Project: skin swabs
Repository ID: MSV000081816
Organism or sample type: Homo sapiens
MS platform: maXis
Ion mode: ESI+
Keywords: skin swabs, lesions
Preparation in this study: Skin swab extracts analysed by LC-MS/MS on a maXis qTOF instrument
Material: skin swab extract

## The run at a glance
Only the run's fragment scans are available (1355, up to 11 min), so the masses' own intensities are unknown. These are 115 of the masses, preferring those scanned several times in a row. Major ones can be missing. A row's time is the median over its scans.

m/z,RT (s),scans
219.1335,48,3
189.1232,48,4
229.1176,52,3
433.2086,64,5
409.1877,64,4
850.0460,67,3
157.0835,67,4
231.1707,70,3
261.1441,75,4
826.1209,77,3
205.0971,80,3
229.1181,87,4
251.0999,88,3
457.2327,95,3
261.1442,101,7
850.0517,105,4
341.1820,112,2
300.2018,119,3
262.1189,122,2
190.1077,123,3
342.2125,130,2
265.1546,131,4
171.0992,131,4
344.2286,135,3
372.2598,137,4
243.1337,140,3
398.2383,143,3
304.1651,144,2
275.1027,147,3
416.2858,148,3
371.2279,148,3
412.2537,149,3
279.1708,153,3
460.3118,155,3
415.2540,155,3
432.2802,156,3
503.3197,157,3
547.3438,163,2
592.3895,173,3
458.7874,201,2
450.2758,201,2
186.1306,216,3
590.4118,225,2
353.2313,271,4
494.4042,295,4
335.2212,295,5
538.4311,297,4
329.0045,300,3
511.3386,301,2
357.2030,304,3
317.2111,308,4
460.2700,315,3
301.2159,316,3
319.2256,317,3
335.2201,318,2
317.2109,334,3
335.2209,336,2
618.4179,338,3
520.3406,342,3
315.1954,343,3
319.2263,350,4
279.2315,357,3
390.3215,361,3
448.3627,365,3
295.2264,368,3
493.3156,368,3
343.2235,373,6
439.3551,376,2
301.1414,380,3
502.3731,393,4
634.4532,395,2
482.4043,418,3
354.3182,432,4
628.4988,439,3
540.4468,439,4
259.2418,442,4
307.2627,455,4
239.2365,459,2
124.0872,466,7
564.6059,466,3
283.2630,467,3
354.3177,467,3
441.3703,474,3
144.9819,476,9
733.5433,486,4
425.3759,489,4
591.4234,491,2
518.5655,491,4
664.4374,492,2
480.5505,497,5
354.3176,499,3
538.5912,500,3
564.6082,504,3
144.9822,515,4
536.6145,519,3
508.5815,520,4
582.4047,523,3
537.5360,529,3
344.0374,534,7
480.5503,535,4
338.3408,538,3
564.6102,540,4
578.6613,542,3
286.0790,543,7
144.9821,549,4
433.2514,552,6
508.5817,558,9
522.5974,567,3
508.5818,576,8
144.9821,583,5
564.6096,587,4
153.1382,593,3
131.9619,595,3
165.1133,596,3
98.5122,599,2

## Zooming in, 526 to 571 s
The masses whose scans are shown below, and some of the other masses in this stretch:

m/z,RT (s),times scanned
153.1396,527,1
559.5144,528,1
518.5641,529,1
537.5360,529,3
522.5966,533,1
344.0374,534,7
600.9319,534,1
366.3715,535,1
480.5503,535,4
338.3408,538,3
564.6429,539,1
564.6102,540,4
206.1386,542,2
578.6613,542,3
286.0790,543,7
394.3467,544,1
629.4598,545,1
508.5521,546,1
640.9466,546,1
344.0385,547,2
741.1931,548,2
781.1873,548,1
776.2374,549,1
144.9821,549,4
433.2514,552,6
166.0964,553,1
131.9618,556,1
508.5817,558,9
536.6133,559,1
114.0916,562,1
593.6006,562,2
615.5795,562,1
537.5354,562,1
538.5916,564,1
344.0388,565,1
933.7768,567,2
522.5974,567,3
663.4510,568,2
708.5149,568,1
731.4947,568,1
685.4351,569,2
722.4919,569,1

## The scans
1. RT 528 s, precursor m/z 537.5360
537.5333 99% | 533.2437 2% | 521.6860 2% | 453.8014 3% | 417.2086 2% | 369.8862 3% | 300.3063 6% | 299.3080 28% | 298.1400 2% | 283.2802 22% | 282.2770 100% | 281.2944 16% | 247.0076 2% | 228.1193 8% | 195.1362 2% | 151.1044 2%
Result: [M+H]+ of C34H68N2O2; a weak lead is N-[2-(hexadecanoylamino)ethyl]hexadecanamide, CCCCCCCCCCCCCCCC(=O)NCCNC(=O)CCCCCCCCCCCCCCC or something close to it. Estimated probability 0.63. Likely class: Fatty Acyls. This scan alone may not settle the call.
Fragment ions: 281.2944 = C18H37N2+; 282.2770 = C18H36NO+; 299.3080 = C18H39N2O+; 537.5333 = precursor

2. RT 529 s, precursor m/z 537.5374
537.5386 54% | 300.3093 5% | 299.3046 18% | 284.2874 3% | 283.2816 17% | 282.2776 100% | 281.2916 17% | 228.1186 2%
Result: [M+H]+ of C34H68N2O2; a weak lead is N-[2-(hexadecanoylamino)ethyl]hexadecanamide, CCCCCCCCCCCCCCCC(=O)NCCNC(=O)CCCCCCCCCCCCCCC or something close to it. Estimated probability 0.68. Likely class: Fatty Acyls.
Fragment ions: 281.2916 = C18H37N2+; 282.2776 = C18H36NO+; 299.3046 = C18H39N2O+; 537.5386 = precursor

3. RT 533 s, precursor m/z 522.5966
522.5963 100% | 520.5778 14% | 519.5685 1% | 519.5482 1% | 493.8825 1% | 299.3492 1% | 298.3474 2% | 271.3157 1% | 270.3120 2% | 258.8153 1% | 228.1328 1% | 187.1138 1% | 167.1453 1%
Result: Best ion formula, uncertain: C36H76N+.

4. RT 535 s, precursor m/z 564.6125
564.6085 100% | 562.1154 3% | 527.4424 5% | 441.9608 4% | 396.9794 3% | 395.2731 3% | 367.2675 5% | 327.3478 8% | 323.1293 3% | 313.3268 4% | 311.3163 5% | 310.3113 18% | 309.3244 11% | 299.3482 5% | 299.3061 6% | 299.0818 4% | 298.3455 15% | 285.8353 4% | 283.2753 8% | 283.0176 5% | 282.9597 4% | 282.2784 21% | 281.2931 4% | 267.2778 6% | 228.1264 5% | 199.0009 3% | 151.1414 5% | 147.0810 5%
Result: Candidate ion formulas, none certain: C38H78NO+ 0.11.

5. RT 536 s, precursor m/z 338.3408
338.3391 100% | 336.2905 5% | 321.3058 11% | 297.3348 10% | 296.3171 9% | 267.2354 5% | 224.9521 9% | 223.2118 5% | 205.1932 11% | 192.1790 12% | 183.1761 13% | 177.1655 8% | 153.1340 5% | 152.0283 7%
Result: Best ion formula, uncertain: C22H44NO+. This scan alone may not settle the call.

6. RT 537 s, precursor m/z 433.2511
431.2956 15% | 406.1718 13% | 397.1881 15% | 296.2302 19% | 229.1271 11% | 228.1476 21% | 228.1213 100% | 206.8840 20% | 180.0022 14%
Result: [2M+Na]+ of C9H19NO4; best candidate, uncertain: Dexpanthenol, CC(C)(CO)C(O)C(=O)NCCCO. This ion alone may not settle the call. Estimated probability 0.51.

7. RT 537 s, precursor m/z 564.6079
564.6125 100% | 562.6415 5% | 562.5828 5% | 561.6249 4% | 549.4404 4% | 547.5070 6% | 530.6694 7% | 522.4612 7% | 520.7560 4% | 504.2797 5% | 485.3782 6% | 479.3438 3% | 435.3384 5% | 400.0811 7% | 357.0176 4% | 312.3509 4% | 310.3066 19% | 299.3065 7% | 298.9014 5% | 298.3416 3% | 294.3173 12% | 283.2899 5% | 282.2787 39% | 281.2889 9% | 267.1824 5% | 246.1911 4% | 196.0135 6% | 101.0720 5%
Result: Low-mass fragments fit 101.0720 C4H9N2O+. Candidate ion formulas, none certain: C38H78NO+ 0.11.

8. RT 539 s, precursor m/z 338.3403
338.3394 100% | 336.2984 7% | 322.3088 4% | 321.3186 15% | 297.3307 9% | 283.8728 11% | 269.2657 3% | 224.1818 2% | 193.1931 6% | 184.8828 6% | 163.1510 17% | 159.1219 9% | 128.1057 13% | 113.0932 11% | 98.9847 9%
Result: Best ion formula, uncertain: C22H44NO+. This scan alone may not settle the call.

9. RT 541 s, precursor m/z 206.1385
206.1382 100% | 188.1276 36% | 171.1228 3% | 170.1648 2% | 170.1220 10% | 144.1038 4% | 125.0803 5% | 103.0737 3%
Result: [M+H]+ of C9H19NO4; best candidate, uncertain: Dexpanthenol, CC(C)(CO)C(O)C(=O)NCCCO. This scan alone may not settle the call. Estimated probability 0.70.
Structure candidates for C9H19NO4 [M+H]+, most likely first: Dexpanthenol, CC(C)(CO)C(O)C(=O)NCCCO: 0.70; 2,2-dihydroxy-N-(3-hydroxypropyl)-3,3-dimethylbutanamide, CC(C)(C)C(O)(O)C(=O)NCCCO: 0.03; CC(O)CNC(=O)C(O)C(C)(C)CO (in silico): 0.03; something else: 0.24
Fragment ions: 103.0737 = C5H11O2+ (loss of C4H9NO2); 188.1276 = C9H18NO3+ (loss of H2O); 206.1382 = precursor

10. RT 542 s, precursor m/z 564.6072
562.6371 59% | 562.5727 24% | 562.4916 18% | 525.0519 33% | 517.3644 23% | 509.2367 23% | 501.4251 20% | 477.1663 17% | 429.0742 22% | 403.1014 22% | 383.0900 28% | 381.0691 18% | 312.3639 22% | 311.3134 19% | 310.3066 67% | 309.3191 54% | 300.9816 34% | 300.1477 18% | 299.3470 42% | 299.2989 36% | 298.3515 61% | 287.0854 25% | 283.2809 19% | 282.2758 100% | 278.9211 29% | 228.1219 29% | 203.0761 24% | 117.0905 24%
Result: Best ion formula, uncertain: C38H78NO+.

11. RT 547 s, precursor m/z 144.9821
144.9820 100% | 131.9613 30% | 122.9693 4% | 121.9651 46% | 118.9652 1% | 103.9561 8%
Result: Reads as inorganic or metal-containing ion. Estimated probability 0.80.

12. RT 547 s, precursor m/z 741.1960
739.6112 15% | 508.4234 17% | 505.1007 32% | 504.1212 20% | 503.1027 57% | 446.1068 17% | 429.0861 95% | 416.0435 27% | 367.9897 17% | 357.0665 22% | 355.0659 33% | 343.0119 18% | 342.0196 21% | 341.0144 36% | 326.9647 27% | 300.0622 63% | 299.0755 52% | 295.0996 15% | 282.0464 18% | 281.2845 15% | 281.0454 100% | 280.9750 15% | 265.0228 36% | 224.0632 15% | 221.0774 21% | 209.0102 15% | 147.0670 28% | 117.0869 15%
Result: Reads as siloxane background ion. This scan alone may not settle the call. Estimated probability 0.87.

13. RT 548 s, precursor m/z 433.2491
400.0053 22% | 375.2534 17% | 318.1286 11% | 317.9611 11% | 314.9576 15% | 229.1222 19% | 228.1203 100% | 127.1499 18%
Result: [2M+Na]+ of C9H19NO4; best candidate, uncertain: Dexpanthenol, CC(C)(CO)C(O)C(=O)NCCCO. This ion alone may not settle the call. Estimated probability 0.58.

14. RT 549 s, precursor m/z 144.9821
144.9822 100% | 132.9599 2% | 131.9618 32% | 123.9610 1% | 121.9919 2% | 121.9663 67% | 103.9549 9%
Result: Reads as inorganic or metal-containing ion. Estimated probability 0.80.

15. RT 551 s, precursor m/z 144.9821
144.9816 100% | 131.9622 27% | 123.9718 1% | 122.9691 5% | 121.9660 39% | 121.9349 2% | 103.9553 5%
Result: Reads as inorganic or metal-containing ion. Estimated probability 0.80.

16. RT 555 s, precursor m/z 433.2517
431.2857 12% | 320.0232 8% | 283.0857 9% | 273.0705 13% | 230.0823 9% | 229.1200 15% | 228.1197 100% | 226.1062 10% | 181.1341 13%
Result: [2M+Na]+ of C9H19NO4; best candidate, uncertain: Dexpanthenol, CC(C)(CO)C(O)C(=O)NCCCO. This ion alone may not settle the call. Estimated probability 0.69.
Fragment ions: 181.1341 = C10H17N2O+; 228.1197 = C9H19NNaO4+

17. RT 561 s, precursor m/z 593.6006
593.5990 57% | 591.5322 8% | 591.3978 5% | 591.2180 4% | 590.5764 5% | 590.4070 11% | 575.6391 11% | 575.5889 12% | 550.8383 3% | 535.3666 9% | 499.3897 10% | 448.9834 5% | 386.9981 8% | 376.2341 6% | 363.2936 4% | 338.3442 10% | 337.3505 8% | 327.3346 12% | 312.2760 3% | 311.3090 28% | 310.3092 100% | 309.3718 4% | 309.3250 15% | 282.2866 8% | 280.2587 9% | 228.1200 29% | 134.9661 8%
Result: Best ion formula, uncertain: C38H77N2O2+. Estimated probability 0.58.
Structure candidates for C38H76N2O2 [M+H]+, most likely first: CCCCCCCCCCCCCCCCCC(=O)NCCNC(=O)CCCCCCCCCCCCCCCCC: 0.38; CC(C)CCCCCCCCCCCCCCC(=O)NCCNC(=O)CCCCCCCCCCCCCCC(C)C: 0.05; something else: 0.57
Fragment ions: 309.3250 = C20H41N2+; 310.3092 = C20H40NO+; 311.3090 = C19H39N2O+; 327.3346 = C20H43N2O+; 338.3442 = C22H44NO+; 575.5889 = C38H75N2O+ (loss of H2O); 593.5990 = precursor

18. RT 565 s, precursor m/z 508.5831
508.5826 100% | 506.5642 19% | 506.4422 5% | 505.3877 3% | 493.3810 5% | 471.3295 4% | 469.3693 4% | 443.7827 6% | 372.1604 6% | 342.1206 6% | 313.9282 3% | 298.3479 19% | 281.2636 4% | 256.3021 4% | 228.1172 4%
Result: Best ion formula, uncertain: C35H74N+.

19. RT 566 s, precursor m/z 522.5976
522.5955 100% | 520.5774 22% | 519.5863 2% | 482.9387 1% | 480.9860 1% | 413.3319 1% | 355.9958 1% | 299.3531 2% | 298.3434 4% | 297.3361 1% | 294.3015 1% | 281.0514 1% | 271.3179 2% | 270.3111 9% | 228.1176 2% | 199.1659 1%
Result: Best ion formula, uncertain: C36H76N+.

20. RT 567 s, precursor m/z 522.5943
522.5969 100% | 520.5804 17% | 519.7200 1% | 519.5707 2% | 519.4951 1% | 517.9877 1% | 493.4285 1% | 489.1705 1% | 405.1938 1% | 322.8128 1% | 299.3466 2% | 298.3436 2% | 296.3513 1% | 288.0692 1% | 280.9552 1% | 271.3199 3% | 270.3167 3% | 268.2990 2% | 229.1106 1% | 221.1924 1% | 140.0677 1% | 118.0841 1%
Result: Best ion formula, uncertain: C36H76N+. This scan alone may not settle the call.

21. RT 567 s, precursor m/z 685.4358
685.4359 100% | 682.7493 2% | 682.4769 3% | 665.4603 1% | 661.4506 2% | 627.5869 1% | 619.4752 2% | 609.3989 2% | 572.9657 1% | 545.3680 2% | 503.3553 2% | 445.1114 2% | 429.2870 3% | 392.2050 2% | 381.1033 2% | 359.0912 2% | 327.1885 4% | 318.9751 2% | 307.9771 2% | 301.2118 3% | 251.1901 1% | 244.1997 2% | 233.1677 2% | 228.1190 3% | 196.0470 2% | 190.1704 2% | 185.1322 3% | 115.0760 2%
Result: Ion formula C42H63NaO4P+; adduct and structure open. This ion alone may not settle the call.

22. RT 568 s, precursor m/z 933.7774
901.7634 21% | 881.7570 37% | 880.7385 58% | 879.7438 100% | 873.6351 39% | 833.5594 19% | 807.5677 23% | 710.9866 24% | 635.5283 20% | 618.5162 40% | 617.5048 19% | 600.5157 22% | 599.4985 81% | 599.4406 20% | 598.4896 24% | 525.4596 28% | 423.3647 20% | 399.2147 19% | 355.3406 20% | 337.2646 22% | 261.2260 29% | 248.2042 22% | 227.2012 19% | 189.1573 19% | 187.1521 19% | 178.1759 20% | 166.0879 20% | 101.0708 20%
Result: Best ion formula, uncertain: C57H105O9+.
Fragment ions: 227.2012 = C14H27O2+; 423.3647 = C30H47O+; 599.4985 = C39H67O4+; 617.5048 = C35H69O8+; 635.5283 = C39H71O6+; 879.7438 = C57H99O6+ (loss of 3 H2O)

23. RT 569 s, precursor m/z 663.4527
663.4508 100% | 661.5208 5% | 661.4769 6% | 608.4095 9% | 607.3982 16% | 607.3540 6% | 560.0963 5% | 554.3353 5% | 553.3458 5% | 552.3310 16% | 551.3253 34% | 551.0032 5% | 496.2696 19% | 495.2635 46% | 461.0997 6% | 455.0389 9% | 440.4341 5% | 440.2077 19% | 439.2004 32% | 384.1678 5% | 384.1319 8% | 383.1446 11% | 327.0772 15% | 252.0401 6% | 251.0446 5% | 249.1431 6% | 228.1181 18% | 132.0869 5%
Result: [M+H]+ of C42H63O4P; best candidate, uncertain: Tris(2,4-di-tert-butylphenyl)phosphate, CC(C)(C)c1ccc(OP(=O)(Oc2ccc(C(C)(C)C)cc2C(C)(C)C)Oc2ccc(C(C)(C)C)cc2C(C)(C)C)c(C(C)(C)C)c1. Estimated probability 0.52. Likely class: Organic phosphoric acids and derivatives.
Structure candidates for C42H63O4P [M+H]+, most likely first: Tris(2,4-di-tert-butylphenyl)phosphate, CC(C)(C)c1ccc(OP(=O)(Oc2ccc(C(C)(C)C)cc2C(C)(C)C)Oc2ccc(C(C)(C)C)cc2C(C)(C)C)c(C(C)(C)C)c1: 0.52; tris(2,6-ditert-butylphenyl) phosphate, CC(C)(C)c1cccc(C(C)(C)C)c1OP(=O)(Oc1c(C(C)(C)C)cccc1C(C)(C)C)Oc1c(C(C)(C)C)cccc1C(C)(C)C: 0.06; tris(2,5-ditert-butylphenyl) phosphate, CC(C)(C)c1ccc(C(C)(C)C)c(OP(=O)(Oc2cc(C(C)(C)C)ccc2C(C)(C)C)Oc2cc(C(C)(C)C)ccc2C(C)(C)C)c1: 0.03; something else: 0.39
Fragment ions: 251.0446 = C12H12O4P+; 383.1446 = C22H24O4P+; 439.2004 = C26H32O4P+; 495.2635 = C30H40O4P+ (loss of C12H24); 551.3253 = C34H48O4P+ (loss of C8H16); 553.3458 = C34H50O4P+ (loss of C8H14); 663.4508 = precursor

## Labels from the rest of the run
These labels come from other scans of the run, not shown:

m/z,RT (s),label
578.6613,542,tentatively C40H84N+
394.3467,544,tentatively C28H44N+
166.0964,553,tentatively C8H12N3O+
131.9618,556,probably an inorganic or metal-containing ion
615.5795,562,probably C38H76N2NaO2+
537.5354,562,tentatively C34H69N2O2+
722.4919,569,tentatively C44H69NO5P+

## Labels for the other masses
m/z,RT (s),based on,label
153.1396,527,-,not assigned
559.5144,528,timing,"probably [M+Na]+ of the molecule that gives 537.5360 (tentatively N-[2-(hexadecanoylamino)ethyl]hexadecanamide or an isomer), usually a lab contaminant"
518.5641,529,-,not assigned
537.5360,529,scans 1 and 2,"tentatively N-[2-(hexadecanoylamino)ethyl]hexadecanamide or an isomer, C34H68N2O2 [M+H]+, usually a lab contaminant"
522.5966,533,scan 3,tentatively C36H76N+
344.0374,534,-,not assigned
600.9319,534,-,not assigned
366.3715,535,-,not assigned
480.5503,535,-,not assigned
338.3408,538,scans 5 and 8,tentatively C22H44NO+
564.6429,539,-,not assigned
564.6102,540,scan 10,tentatively C38H78NO+
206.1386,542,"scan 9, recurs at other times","tentatively Dexpanthenol, C9H19NO4 [M+H]+ (perhaps background, or a peak's tail)"
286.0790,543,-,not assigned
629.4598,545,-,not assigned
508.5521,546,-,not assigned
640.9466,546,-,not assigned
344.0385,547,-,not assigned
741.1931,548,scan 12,probably a siloxane background ion
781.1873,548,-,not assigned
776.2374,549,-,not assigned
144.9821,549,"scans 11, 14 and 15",probably an inorganic or metal-containing ion
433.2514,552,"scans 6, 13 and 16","tentatively Dexpanthenol, C9H19NO4 [2M+Na]+"
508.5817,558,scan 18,tentatively C35H74N+
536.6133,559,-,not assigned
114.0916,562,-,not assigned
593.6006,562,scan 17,tentatively C38H77N2O2+
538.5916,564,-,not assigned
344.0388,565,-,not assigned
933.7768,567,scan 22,tentatively C57H105O9+
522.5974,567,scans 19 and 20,tentatively C36H76N+
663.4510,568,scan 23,"tentatively Tris(2,4-di-tert-butylphenyl)phosphate, C42H63O4P [M+H]+, usually a lab contaminant"
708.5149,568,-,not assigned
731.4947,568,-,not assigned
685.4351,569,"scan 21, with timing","probably [M+Na]+ of the molecule that gives 663.4510 (tentatively Tris(2,4-di-tert-butylphenyl)phosphate), usually a lab contaminant"

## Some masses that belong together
- At 529 s, 2 masses probably come from one molecule, tentatively N-[2-(hexadecanoylamino)ethyl]hexadecanamide or an isomer (C34H68N2O2), usually a lab contaminant: 537.5360 [M+H]+ and 559.5144 [M+Na]+.
- At 568 s, 2 masses probably come from one molecule, tentatively Tris(2,4-di-tert-butylphenyl)phosphate (C42H63O4P), usually a lab contaminant: 663.4510 [M+H]+ and 685.4351 [M+Na]+.